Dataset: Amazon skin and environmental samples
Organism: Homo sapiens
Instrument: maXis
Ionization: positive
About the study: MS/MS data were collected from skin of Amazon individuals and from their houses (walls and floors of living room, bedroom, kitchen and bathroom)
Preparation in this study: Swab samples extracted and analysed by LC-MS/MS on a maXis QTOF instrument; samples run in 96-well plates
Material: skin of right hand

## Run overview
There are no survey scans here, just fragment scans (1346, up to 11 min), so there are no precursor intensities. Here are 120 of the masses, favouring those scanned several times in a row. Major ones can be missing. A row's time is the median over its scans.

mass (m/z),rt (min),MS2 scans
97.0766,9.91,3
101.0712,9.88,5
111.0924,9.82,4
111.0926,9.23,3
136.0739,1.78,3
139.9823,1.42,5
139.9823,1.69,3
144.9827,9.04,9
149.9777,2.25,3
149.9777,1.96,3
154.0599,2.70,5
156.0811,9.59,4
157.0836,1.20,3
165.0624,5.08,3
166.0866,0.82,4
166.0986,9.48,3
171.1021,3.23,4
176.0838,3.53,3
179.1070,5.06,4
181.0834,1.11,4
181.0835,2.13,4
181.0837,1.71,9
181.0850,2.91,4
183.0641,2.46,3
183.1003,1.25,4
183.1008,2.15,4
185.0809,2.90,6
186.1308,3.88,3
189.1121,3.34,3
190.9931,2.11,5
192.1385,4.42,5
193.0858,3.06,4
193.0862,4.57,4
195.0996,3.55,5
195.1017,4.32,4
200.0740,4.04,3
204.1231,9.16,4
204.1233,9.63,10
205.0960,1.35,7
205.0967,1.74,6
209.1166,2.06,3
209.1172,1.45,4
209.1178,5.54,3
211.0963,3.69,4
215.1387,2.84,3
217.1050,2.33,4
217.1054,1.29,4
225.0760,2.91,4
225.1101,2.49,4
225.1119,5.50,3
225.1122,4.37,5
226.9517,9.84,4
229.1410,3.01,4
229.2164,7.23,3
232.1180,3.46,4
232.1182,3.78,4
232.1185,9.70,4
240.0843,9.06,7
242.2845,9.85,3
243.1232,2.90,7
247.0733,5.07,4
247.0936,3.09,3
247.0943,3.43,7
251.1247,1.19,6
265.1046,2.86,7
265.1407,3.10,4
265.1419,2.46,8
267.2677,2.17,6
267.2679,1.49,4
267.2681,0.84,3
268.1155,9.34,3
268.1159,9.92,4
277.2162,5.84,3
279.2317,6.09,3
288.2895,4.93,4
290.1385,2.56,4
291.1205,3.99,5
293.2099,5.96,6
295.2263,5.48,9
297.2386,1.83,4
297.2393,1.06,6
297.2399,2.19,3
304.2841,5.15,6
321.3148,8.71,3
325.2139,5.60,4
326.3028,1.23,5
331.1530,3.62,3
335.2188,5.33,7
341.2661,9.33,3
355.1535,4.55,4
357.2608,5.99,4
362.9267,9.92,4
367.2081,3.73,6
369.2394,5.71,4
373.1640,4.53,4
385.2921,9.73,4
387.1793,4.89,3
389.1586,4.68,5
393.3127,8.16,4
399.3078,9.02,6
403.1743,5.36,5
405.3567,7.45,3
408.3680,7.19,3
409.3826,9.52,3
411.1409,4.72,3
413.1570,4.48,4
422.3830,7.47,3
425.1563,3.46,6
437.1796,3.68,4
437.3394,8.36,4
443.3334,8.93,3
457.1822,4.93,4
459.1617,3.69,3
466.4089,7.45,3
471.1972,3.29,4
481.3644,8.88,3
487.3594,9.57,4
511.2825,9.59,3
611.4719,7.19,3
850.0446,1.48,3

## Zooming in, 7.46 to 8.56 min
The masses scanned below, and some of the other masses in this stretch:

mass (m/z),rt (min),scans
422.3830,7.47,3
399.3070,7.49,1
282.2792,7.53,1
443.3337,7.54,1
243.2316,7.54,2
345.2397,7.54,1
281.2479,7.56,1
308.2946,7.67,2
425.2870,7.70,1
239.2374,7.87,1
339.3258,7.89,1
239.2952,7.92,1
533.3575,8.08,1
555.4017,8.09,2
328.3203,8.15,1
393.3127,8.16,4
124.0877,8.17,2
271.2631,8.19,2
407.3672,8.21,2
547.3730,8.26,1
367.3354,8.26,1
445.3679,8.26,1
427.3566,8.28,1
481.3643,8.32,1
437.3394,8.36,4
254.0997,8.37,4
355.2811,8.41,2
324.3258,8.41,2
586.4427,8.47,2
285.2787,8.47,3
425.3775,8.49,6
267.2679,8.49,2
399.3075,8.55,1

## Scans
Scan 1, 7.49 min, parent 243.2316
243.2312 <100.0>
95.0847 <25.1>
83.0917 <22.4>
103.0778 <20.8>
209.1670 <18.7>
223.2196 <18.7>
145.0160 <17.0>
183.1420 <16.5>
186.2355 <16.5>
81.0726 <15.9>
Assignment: Likely formula C15H30O2 ([M+H]+, ion C15H31O2+). Some main peaks are unassigned, so the spectrum may be mixed.

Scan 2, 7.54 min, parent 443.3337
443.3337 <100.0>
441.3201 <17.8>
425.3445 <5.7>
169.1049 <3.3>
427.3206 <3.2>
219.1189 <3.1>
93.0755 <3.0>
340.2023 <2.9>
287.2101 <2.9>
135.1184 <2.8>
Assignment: No formula scored well. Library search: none.

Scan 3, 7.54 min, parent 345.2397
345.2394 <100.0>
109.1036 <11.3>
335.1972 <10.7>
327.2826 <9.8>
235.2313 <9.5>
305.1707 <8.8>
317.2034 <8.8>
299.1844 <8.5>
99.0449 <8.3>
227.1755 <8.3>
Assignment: Ion formula probably C20H34NaO3+. This ion alone may not settle the call.

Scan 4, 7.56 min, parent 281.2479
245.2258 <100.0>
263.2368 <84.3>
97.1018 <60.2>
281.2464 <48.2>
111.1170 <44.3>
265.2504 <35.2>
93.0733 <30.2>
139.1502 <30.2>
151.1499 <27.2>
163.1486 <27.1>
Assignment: Likely formula C18H32O2 ([M+H]+, ion C18H33O2+). (p = 0.81).
Peaks: 281.2464 C18H33O2+ (precursor) | 263.2368 C18H31O+ (H2O lost) | 245.2258 C18H29+ (2 H2O lost) | 163.1486 C12H19+ (C6H14O2 lost) | 111.1170 C8H15+ (C10H18O2 lost) | 97.1018 C7H13+ (C11H20O2 lost)

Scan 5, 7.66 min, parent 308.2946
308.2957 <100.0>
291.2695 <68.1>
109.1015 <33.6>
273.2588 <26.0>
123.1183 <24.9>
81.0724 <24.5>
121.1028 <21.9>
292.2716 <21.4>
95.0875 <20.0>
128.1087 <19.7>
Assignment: Probably FA 20:2 amide, C20H37NO, as [M+H]+.

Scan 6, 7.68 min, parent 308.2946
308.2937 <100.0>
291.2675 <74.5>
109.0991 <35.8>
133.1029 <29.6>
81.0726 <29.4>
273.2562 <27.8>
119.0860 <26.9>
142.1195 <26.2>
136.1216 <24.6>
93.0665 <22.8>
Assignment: Ion formula probably C20H38NO+. Some main peaks are unassigned, so the spectrum may be mixed.

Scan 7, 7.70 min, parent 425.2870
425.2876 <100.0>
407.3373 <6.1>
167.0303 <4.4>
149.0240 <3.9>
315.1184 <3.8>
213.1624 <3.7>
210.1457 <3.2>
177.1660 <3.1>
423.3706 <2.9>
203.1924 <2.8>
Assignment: Ion formula probably C22H42NaO6+. A better scan would help confirm this.

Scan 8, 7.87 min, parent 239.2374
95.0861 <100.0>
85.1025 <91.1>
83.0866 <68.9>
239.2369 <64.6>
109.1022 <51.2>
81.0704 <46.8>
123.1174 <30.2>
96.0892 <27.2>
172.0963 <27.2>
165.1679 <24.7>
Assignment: [M+H-H2O]+ of C16H32O2; a weak lead is Palmitic acid, CCCCCCCCCCCCCCCC(=O)O or something close to it.

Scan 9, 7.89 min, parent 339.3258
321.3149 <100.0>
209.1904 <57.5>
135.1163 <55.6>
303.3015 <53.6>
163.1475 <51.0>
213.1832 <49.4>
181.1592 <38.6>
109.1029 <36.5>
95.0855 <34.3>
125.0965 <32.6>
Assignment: Likely formula C22H42O2 ([M+H]+, ion C22H43O2+).

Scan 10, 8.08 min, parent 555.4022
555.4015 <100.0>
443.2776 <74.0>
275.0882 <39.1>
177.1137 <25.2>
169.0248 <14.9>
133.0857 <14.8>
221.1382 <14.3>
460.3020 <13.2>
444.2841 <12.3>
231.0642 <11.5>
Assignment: No formula scored well. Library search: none.

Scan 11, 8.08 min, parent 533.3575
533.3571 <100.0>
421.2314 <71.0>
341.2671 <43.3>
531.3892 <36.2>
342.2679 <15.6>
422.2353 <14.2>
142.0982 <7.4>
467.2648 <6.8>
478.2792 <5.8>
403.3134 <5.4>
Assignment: No formula scored well. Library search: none.

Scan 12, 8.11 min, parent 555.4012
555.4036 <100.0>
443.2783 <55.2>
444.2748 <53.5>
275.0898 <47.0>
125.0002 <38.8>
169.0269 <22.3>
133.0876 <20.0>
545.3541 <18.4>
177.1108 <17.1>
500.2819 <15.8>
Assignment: No formula scored well. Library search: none.

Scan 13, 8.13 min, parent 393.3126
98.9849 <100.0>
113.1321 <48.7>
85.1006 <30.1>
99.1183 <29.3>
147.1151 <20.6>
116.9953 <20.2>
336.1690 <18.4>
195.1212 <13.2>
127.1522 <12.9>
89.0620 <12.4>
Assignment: Ion formula probably C21H46O4P+. (p = 0.59).
Peaks: 113.1321 C8H17+ | 98.9849 H4O4P+ | 85.1006 C6H13+

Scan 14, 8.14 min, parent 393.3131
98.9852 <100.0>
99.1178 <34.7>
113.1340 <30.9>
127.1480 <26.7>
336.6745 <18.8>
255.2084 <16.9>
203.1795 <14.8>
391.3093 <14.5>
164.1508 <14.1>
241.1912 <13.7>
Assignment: Ion formula probably C21H46O4P+. A better scan would help confirm this.

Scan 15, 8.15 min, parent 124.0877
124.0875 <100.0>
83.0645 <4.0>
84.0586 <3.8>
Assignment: Ion formula probably C6H10N3+.

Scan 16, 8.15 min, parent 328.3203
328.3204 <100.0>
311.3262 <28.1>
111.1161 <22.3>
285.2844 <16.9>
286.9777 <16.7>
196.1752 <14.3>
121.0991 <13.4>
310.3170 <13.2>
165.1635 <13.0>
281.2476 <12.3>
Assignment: Ion formula probably C20H42NO2+. Some main peaks are unassigned, so the spectrum may be mixed.

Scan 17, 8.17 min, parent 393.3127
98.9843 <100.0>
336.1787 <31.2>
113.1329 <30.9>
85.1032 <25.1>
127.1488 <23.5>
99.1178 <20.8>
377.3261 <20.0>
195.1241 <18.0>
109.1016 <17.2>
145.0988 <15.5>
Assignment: Ion formula probably C21H46O4P+. A better scan would help confirm this.

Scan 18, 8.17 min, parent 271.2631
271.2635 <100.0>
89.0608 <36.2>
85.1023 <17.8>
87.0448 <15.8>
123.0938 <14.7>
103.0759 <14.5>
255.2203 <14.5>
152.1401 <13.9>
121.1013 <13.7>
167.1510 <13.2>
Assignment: Likely formula C17H34O2 ([M+H]+, ion C17H35O2+).

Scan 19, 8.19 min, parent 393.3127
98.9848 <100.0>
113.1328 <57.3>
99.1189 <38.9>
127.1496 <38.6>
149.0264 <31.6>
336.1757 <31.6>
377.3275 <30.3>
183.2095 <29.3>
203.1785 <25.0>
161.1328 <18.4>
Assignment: Ion formula probably C21H46O4P+. A better scan would help confirm this. Some main peaks are unassigned, so the spectrum may be mixed.

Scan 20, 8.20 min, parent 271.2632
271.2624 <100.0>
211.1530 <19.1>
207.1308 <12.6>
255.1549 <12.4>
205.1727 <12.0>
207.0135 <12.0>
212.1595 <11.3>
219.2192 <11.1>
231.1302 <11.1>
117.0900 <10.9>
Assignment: Ion formula probably C17H35O2+. A better scan would help confirm this.

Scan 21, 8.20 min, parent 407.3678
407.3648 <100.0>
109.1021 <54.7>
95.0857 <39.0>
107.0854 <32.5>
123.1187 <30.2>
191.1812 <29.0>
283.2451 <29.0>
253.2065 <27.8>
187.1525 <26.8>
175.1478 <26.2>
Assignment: Ion formula probably C30H47+.

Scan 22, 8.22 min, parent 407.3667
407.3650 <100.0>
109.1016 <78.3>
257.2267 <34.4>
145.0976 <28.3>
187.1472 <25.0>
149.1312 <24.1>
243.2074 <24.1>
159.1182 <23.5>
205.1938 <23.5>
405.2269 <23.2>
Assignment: Ion formula probably C30H47+. This ion alone may not settle the call.

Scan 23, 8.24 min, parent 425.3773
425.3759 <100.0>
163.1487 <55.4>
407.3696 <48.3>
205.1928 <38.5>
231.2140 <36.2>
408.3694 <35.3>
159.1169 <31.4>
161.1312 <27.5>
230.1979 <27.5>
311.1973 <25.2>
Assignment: The ion is C30H49O+.

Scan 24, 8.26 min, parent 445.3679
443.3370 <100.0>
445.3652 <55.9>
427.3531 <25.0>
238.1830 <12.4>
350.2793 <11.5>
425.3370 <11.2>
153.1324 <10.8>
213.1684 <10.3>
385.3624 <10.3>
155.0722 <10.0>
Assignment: Ion formula probably C29H49O3+. Some main peaks are unassigned, so the spectrum may be mixed.

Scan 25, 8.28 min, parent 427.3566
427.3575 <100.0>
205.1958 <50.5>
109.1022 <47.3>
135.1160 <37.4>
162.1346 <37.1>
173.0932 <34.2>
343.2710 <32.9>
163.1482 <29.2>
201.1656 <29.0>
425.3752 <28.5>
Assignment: Ion formula probably C29H47O2+.

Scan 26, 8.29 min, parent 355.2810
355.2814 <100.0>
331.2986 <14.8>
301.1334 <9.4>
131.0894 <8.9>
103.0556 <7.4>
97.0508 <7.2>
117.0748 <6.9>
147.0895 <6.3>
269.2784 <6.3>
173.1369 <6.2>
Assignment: No formula scored well. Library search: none.

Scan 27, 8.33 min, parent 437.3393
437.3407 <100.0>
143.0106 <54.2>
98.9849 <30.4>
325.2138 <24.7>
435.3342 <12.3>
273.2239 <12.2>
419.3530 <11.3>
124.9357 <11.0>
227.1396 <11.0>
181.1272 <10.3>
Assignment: Ion formula probably C30H45O2+. A better scan would help confirm this. Some main peaks are unassigned, so the spectrum may be mixed.

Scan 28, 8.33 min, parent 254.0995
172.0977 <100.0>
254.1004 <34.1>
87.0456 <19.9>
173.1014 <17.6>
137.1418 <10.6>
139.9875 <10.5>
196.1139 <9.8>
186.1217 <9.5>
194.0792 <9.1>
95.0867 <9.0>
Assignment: Tentatively 2-[acetyl(2-acetyloxyethyl)amino]ethyl acetate, CC(=O)OCCN(CCOC(C)=O)C(C)=O (C10H17NO5, [M+Na]+). A better scan would help confirm this. (p = 0.53).
Structure candidates for C10H17NO5 [M+Na]+, most likely first: 2-[acetyl(2-acetyloxyethyl)amino]ethyl acetate, CC(=O)OCCN(CCOC(C)=O)C(C)=O 0.53 | none of these 0.47
Peaks: 254.1004 C10H17NNaO5+ (precursor) | 194.0792 C8H13NNaO3+ (C2H4O2 lost) | 172.0977 C8H14NO3+ (C2H3NaO2 lost)

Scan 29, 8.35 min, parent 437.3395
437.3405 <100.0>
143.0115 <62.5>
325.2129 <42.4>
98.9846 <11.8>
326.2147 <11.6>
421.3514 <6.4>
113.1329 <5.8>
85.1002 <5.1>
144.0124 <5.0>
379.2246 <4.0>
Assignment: Ion formula probably C23H50O5P+. (p = 0.81).
Structure candidates for C23H49O5P [M+H]+, most likely first: 2-octoxyethyl tridecyl hydrogen phosphate, CCCCCCCCCCCCCOP(=O)(O)OCCOCCCCCCCC 0.20 | ethyl henicosan-2-yloxy hydrogen phosphate, CCCCCCCCCCCCCCCCCCCC(C)OOP(=O)(O)OCC 0.04 | none of these 0.76
Peaks: 437.3405 C23H50O5P+ (precursor) | 325.2129 C15H34O5P+ (C8H16 lost) | 143.0115 C2H8O5P+ | 113.1329 C8H17+ | 98.9846 H4O4P+ | 85.1002 C6H13+

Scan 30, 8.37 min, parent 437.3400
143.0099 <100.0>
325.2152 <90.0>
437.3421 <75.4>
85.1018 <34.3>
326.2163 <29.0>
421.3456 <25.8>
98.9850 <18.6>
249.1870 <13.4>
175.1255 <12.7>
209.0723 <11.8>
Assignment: Ion formula probably C23H50O5P+. (p = 0.57).
Structure candidates for C23H49O5P [M+H]+, most likely first: 2-octoxyethyl tridecyl hydrogen phosphate, CCCCCCCCCCCCCOP(=O)(O)OCCOCCCCCCCC 0.19 | CCCCCC(C)(C)CCCCOCCCCC(C)(C)CCCCOP(=O)(O)O 0.03 | none of these 0.78
Peaks: 437.3421 C23H50O5P+ (precursor) | 325.2152 C15H34O5P+ (C8H16 lost) | 143.0099 C2H8O5P+ | 98.9850 H4O4P+ | 85.1018 C6H13+

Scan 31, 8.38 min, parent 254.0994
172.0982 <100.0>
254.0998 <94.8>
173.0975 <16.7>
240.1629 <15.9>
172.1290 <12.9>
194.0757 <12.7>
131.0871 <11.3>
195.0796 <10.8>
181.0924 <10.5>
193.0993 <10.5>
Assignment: Ion formula probably C10H17NNaO5+. A better scan would help confirm this.

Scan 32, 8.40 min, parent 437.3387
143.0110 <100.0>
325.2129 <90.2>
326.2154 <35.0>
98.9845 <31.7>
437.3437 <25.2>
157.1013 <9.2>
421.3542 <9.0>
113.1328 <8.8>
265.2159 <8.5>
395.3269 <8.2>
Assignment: Ion formula probably C30H45O2+. A better scan would help confirm this. Some main peaks are unassigned, so the spectrum may be mixed.

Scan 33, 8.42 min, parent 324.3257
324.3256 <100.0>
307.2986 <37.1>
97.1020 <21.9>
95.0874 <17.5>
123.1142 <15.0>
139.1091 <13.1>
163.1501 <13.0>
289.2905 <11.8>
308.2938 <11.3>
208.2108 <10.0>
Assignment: Ion formula probably C21H42NO+.

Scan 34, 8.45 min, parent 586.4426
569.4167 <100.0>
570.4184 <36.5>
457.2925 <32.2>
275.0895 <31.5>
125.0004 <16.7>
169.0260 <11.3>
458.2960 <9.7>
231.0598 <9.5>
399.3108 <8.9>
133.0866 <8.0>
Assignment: Precursor loses NH3 to 569.4167. Fragments with one fitting formula: 133.0866 C6H13O3+. No formula scored well. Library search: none.

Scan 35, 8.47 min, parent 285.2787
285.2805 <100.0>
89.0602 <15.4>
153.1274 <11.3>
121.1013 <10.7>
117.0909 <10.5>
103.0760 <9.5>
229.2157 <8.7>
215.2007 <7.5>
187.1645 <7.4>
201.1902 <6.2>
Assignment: The ion is C18H37O2+.

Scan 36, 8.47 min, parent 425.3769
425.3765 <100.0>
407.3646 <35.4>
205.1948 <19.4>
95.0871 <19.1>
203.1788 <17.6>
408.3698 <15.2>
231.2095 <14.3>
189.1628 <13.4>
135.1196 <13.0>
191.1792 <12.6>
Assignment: The ion is C30H49O+.

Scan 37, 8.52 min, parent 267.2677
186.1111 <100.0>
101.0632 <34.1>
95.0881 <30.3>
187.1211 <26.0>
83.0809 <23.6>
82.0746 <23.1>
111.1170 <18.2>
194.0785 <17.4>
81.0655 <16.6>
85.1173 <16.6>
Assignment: Ion formula probably C18H35O+. A better scan would help confirm this. Some main peaks are unassigned, so the spectrum may be mixed.

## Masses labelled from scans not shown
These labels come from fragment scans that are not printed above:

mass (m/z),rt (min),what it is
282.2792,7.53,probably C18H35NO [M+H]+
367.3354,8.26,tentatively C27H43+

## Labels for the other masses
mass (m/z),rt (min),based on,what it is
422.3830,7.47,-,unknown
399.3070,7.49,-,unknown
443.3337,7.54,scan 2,unknown
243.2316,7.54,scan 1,probably C15H30O2 [M+H]+ (the spectrum may be mixed)
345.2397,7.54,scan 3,tentatively C20H34NaO3+
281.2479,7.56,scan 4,probably C18H32O2 [M+H]+
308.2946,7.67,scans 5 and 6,"likely FA 20:2 amide, C20H37NO [M+H]+"
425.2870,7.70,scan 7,tentatively C22H42NaO6+
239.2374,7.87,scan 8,"tentatively Palmitic acid or an isomer, C16H32O2 [M+H-H2O]+"
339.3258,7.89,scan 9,probably C22H42O2 [M+H]+
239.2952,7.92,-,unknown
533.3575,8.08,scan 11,unknown
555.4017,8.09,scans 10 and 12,unknown
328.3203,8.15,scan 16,tentatively C20H42NO2+ (the spectrum may be mixed)
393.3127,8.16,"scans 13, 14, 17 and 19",tentatively C21H46O4P+
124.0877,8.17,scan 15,tentatively C6H10N3+
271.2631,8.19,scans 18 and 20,probably C17H34O2 [M+H]+
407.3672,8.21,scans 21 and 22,tentatively C30H47+
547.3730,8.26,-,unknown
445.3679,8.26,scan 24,tentatively C29H49O3+ (the spectrum may be mixed)
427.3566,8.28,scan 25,tentatively C29H47O2+
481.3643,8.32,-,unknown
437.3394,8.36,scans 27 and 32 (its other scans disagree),tentatively C30H45O2+ (the spectrum may be mixed)
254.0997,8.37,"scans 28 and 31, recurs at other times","tentatively 2-[acetyl(2-acetyloxyethyl)amino]ethyl acetate, C10H17NO5 [M+Na]+, usually a lab contaminant (perhaps background, or a peak's tail)"
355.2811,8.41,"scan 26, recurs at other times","unknown (perhaps background, or a peak's tail)"
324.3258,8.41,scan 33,tentatively C21H42NO+
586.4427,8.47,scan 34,unknown
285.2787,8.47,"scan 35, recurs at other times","probably C18H37O2+ (perhaps background, or a peak's tail)"
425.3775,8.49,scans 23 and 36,probably C30H49O+
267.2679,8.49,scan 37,tentatively C18H35O+ (the spectrum may be mixed)
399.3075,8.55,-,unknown